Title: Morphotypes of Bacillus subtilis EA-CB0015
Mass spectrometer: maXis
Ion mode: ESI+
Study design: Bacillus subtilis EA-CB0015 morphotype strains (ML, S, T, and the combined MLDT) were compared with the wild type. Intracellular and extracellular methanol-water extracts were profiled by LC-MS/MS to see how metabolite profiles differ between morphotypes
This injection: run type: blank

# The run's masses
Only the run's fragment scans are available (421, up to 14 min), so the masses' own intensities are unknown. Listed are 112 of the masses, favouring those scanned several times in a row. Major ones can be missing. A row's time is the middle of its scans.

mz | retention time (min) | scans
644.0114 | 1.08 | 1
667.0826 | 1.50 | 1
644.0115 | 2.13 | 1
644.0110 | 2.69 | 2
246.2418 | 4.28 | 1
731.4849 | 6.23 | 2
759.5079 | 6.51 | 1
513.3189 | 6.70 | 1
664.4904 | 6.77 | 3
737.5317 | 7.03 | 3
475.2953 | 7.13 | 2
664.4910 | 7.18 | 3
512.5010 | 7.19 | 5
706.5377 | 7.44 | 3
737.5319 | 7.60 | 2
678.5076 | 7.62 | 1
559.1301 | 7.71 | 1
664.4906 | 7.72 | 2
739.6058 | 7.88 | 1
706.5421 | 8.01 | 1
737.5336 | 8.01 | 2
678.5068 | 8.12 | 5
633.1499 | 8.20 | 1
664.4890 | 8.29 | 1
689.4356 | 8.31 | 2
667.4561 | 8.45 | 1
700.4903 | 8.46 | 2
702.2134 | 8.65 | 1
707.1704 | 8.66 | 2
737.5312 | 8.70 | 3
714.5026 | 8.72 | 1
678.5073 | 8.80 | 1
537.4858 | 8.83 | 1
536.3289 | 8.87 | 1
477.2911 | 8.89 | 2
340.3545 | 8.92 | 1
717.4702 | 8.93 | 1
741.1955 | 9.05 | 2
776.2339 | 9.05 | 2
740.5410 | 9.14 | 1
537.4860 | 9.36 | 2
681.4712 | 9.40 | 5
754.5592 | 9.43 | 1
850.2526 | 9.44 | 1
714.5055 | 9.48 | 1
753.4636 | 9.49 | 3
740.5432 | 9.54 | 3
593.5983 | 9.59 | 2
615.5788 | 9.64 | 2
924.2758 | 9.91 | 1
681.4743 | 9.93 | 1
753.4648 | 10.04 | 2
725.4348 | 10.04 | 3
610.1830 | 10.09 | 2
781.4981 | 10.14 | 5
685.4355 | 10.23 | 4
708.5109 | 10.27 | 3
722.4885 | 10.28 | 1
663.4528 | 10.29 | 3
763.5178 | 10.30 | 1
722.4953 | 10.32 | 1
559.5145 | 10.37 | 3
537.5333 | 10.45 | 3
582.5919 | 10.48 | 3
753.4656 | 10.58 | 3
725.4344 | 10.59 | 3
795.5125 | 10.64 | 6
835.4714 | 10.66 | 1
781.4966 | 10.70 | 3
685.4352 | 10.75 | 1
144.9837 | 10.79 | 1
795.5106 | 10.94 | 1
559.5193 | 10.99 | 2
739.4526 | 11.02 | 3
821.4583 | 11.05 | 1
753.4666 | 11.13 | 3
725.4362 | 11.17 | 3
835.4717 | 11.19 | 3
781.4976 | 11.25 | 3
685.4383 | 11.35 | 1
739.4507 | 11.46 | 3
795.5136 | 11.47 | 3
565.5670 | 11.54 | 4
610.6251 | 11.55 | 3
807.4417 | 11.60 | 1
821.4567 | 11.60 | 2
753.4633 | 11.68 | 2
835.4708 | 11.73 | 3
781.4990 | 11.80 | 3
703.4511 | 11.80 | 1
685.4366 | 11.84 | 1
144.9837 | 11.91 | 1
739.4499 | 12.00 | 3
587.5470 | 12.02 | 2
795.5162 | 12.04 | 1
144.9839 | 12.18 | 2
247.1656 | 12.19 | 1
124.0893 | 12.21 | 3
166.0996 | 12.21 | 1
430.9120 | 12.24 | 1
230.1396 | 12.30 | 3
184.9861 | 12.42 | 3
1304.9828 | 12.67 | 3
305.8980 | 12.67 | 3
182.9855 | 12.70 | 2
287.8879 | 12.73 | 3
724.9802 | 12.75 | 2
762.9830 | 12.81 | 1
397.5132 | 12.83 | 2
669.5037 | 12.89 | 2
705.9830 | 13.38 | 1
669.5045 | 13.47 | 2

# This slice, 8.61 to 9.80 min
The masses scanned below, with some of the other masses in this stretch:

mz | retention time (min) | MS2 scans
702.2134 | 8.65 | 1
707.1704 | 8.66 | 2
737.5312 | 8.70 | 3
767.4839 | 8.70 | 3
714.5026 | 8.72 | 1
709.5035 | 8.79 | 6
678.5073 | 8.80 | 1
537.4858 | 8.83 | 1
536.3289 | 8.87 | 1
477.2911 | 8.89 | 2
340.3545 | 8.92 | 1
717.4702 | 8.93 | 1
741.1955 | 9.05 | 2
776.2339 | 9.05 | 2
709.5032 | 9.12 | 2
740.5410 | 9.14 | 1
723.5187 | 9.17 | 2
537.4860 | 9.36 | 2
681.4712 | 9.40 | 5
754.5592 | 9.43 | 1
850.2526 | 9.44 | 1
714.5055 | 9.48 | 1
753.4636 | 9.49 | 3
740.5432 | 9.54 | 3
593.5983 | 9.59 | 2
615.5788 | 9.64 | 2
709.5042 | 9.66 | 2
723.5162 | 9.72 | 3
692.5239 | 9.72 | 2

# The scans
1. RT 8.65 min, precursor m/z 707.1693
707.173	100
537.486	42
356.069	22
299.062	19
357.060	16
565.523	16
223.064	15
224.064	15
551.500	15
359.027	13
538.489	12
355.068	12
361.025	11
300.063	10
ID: Reads as siloxane background ion. This scan alone may not settle the call. (p = 0.93)

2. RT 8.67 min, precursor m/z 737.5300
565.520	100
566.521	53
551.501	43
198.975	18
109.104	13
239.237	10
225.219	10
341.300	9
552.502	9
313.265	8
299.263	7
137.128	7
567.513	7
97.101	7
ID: Ion C39H78O10P+, likely [M+H]+ of C39H77O10P; structure open. (p = 0.75)

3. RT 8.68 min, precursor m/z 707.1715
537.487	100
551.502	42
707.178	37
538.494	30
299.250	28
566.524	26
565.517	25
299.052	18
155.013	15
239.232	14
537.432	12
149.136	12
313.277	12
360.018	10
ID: Reads as siloxane background ion. This scan alone may not settle the call. (p = 0.92)

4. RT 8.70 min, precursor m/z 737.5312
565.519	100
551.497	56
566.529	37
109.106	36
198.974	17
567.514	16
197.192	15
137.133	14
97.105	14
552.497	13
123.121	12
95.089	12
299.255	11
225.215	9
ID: Best ion formula, uncertain: C39H78O10P+.

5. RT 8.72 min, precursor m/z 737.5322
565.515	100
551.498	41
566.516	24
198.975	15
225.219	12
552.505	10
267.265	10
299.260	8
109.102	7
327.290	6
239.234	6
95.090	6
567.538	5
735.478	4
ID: Ion C39H78O10P+, likely [M+H]+ of C39H77O10P; structure open. (p = 0.82)

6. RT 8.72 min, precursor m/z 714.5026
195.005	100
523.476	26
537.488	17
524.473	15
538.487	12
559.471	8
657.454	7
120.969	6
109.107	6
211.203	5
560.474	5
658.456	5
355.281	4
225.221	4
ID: Likely the lipid PE 32:0 (C37H74NO8P, [M+Na]+). This ion alone may not settle the call. (p = 0.79)

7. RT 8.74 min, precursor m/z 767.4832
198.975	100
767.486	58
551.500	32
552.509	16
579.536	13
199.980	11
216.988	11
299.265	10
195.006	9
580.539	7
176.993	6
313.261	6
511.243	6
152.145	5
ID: Best ion formula, uncertain: C40H73NaO10P+.

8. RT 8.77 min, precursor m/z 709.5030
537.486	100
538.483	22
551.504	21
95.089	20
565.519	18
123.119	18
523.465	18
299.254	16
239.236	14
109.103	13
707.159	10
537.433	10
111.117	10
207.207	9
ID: Ion C37H74O10P+, likely [M+H]+ of C37H73O10P; structure open. (p = 0.74)

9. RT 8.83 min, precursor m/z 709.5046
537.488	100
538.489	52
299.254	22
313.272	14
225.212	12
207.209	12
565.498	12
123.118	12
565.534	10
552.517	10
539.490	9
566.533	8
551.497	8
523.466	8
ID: Ion C37H74O10P+, likely [M+H]+ of C37H73O10P; structure open. (p = 0.89) Class: Glycerophospholipids.

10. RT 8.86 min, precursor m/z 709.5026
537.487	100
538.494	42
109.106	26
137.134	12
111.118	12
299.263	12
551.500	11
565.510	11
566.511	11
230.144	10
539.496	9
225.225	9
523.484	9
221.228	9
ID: Ion C37H74O10P+, likely [M+H]+ of C37H73O10P; structure open. (p = 0.74)

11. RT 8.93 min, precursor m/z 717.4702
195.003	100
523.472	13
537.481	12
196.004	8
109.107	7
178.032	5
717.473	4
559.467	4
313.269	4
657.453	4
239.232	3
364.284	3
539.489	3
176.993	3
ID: Best ion formula, uncertain: C36H71NaO10P+. (p = 0.57)

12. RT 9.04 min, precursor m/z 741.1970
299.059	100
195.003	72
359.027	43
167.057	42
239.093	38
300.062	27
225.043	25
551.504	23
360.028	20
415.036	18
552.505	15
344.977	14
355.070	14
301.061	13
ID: Reads as siloxane background ion. This scan alone may not settle the call. (p = 0.93)

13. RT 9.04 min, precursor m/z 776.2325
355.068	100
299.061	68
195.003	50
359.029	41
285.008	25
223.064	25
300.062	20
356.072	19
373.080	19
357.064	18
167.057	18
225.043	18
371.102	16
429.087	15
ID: Reads as siloxane background ion. (p = 0.95)

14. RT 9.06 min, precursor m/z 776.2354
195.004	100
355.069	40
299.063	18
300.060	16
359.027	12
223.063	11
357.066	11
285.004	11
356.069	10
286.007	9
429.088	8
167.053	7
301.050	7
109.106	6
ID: Reads as siloxane background ion. This scan alone may not settle the call. (p = 0.93)

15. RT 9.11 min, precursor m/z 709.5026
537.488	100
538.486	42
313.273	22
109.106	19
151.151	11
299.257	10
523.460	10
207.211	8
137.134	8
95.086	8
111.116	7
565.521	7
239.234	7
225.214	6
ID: Ion C37H74O10P+, likely [M+H]+ of C37H73O10P; structure open. (p = 0.74) Class: Glycerophospholipids.

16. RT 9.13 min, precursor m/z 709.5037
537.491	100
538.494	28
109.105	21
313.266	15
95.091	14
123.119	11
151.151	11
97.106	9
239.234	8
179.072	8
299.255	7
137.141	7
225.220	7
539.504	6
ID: Ion C37H74O10P+, likely [M+H]+ of C37H73O10P; structure open. (p = 0.74)

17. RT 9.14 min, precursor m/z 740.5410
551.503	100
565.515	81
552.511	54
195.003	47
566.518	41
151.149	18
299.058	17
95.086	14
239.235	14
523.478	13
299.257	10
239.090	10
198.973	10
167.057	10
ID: Best ion formula, uncertain: C38H79NO10P+. (p = 0.74)

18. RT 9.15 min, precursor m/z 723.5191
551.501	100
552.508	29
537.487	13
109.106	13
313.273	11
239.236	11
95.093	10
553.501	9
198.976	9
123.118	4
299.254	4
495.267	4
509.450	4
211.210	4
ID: Best ion formula, uncertain: C38H76O10P+.

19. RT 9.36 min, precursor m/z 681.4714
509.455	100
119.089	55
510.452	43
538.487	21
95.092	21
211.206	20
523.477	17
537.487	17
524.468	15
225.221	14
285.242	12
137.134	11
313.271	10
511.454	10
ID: Best ion formula, uncertain: C35H70O10P+.

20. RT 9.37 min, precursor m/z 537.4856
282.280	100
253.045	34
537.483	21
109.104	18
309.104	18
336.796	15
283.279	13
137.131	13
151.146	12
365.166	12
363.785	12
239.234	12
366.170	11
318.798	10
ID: Best ion formula, uncertain: C34H65O4+. Some main peaks are unassigned, so the spectrum may be mixed.

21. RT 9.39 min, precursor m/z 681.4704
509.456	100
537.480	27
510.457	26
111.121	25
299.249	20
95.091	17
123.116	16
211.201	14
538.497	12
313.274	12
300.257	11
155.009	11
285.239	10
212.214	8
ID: Ion C35H70O10P+, likely [M+H]+ of C35H69O10P; structure open. (p = 0.74) Class: Glycerophospholipids.

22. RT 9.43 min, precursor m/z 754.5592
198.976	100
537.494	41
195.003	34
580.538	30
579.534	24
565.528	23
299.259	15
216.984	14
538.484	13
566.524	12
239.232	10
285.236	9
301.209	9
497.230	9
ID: Best ion formula, uncertain: C39H81NO10P+.

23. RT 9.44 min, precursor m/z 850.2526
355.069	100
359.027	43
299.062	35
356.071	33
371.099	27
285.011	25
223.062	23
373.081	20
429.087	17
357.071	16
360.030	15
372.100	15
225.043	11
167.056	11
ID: Reads as siloxane background ion. (p = 0.95)

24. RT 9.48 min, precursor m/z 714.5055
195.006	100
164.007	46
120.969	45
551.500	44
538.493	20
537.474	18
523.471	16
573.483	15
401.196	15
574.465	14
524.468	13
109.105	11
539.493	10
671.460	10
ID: Tentatively the lipid PE 32:0 (C37H74NO8P, [M+Na]+). (p = 0.57)

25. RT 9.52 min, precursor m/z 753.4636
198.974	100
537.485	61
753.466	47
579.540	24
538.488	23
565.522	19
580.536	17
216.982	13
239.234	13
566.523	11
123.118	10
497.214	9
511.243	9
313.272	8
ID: By mass alone: 123.118 C9H15+.

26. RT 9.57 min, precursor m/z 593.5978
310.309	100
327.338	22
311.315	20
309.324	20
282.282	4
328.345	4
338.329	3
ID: Likely CCCCCCCCCCCCCCCCCC(=O)NCCNC(=O)CCCCCCCCCCCCCCCCC or a close isomer (C38H76N2O2, [M+H]+). (p = 0.74)

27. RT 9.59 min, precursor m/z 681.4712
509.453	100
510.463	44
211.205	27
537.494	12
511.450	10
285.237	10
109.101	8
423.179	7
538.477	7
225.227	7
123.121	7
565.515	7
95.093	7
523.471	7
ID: Ion C35H70O10P+, likely [M+H]+ of C35H69O10P; structure open. (p = 0.74)

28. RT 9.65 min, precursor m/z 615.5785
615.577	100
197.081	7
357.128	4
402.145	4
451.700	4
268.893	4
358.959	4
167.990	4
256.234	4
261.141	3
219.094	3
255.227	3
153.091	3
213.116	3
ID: Appears at about the same time as scan 26, and together they fit one molecule, C38H76N2O2, as [M+H]+ there and [M+Na]+ here. So this ion is probably C38H76N2NaO2+.

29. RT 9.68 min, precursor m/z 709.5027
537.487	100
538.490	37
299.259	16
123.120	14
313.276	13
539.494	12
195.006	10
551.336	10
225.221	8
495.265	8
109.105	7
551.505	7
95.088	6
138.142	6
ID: Ion C37H74O10P+, likely [M+H]+ of C37H73O10P; structure open. (p = 0.74) Class: Glycerophospholipids.

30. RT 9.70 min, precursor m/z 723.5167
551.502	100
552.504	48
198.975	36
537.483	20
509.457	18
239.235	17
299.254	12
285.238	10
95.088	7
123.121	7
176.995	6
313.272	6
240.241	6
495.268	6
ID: Best ion formula, uncertain: C38H76O10P+.

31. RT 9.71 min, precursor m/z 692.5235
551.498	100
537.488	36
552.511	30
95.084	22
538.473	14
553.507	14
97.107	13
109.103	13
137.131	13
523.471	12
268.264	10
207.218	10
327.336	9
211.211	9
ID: Ion C37H75NO8P+, likely [M+H]+ of C37H74NO8P; structure open. (p = 0.77)

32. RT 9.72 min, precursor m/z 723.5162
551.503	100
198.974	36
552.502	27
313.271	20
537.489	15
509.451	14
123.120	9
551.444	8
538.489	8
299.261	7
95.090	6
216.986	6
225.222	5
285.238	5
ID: Best ion formula, uncertain: C38H76O10P+.

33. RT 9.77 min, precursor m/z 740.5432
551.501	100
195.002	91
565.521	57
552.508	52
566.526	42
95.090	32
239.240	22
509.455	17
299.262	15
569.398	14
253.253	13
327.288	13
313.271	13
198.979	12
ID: Best ion formula, uncertain: C38H79NO10P+. (p = 0.81) Class: Glycerophospholipids.

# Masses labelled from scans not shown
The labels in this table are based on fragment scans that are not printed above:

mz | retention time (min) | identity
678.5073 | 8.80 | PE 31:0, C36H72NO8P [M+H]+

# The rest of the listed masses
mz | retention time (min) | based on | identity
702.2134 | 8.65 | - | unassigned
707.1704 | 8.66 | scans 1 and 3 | probably a siloxane background ion
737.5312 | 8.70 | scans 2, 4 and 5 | probably C39H77O10P [M+H]+
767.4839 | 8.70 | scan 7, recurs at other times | tentatively C40H73NaO10P+ (perhaps background, or a peak's tail)
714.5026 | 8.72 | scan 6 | likely PE 32:0, C37H74NO8P [M+Na]+
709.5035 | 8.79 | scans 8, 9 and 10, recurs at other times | probably C37H73O10P [M+H]+ (perhaps background, or a peak's tail)
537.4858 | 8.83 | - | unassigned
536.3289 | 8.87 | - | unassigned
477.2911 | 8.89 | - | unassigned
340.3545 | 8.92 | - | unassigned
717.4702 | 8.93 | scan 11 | tentatively C36H71NaO10P+
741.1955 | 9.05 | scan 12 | probably a siloxane background ion
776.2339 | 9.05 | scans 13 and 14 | probably a siloxane background ion
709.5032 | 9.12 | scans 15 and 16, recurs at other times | probably C37H73O10P [M+H]+ (perhaps background, or a peak's tail)
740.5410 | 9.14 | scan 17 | tentatively C38H79NO10P+
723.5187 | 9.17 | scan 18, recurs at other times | tentatively C38H76O10P+ (perhaps background, or a peak's tail)
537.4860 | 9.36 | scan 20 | tentatively C34H65O4+ (the spectrum may be mixed)
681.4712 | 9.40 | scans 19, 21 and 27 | probably C35H69O10P [M+H]+
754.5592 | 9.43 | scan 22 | tentatively C39H81NO10P+
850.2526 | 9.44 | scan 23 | probably a siloxane background ion
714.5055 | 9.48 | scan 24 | tentatively PE 32:0, C37H74NO8P [M+Na]+
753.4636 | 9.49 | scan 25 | unassigned
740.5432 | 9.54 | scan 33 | tentatively C38H79NO10P+
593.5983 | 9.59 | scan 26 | likely CCCCCCCCCCCCCCCCCC(=O)NCCNC(=O)CCCCCCCCCCCCCCCCC or an isomer, C38H76N2O2 [M+H]+, usually a lab contaminant
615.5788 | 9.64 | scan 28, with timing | probably [M+Na]+ of the molecule that gives 593.5983 (C38H76N2O2), usually a lab contaminant
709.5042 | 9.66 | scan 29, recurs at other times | probably C37H73O10P [M+H]+ (perhaps background, or a peak's tail)
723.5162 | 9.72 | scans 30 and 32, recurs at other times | tentatively C38H76O10P+ (perhaps background, or a peak's tail)
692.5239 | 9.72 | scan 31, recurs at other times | probably C37H74NO8P [M+H]+ (perhaps background, or a peak's tail)

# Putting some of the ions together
- At 9.59 min, 2 masses probably come from one molecule, likely CCCCCCCCCCCCCCCCCC(=O)NCCNC(=O)CCCCCCCCCCCCCCCCC or an isomer (C38H76N2O2), usually a lab contaminant: 593.5983 [M+H]+ and 615.5788 [M+Na]+.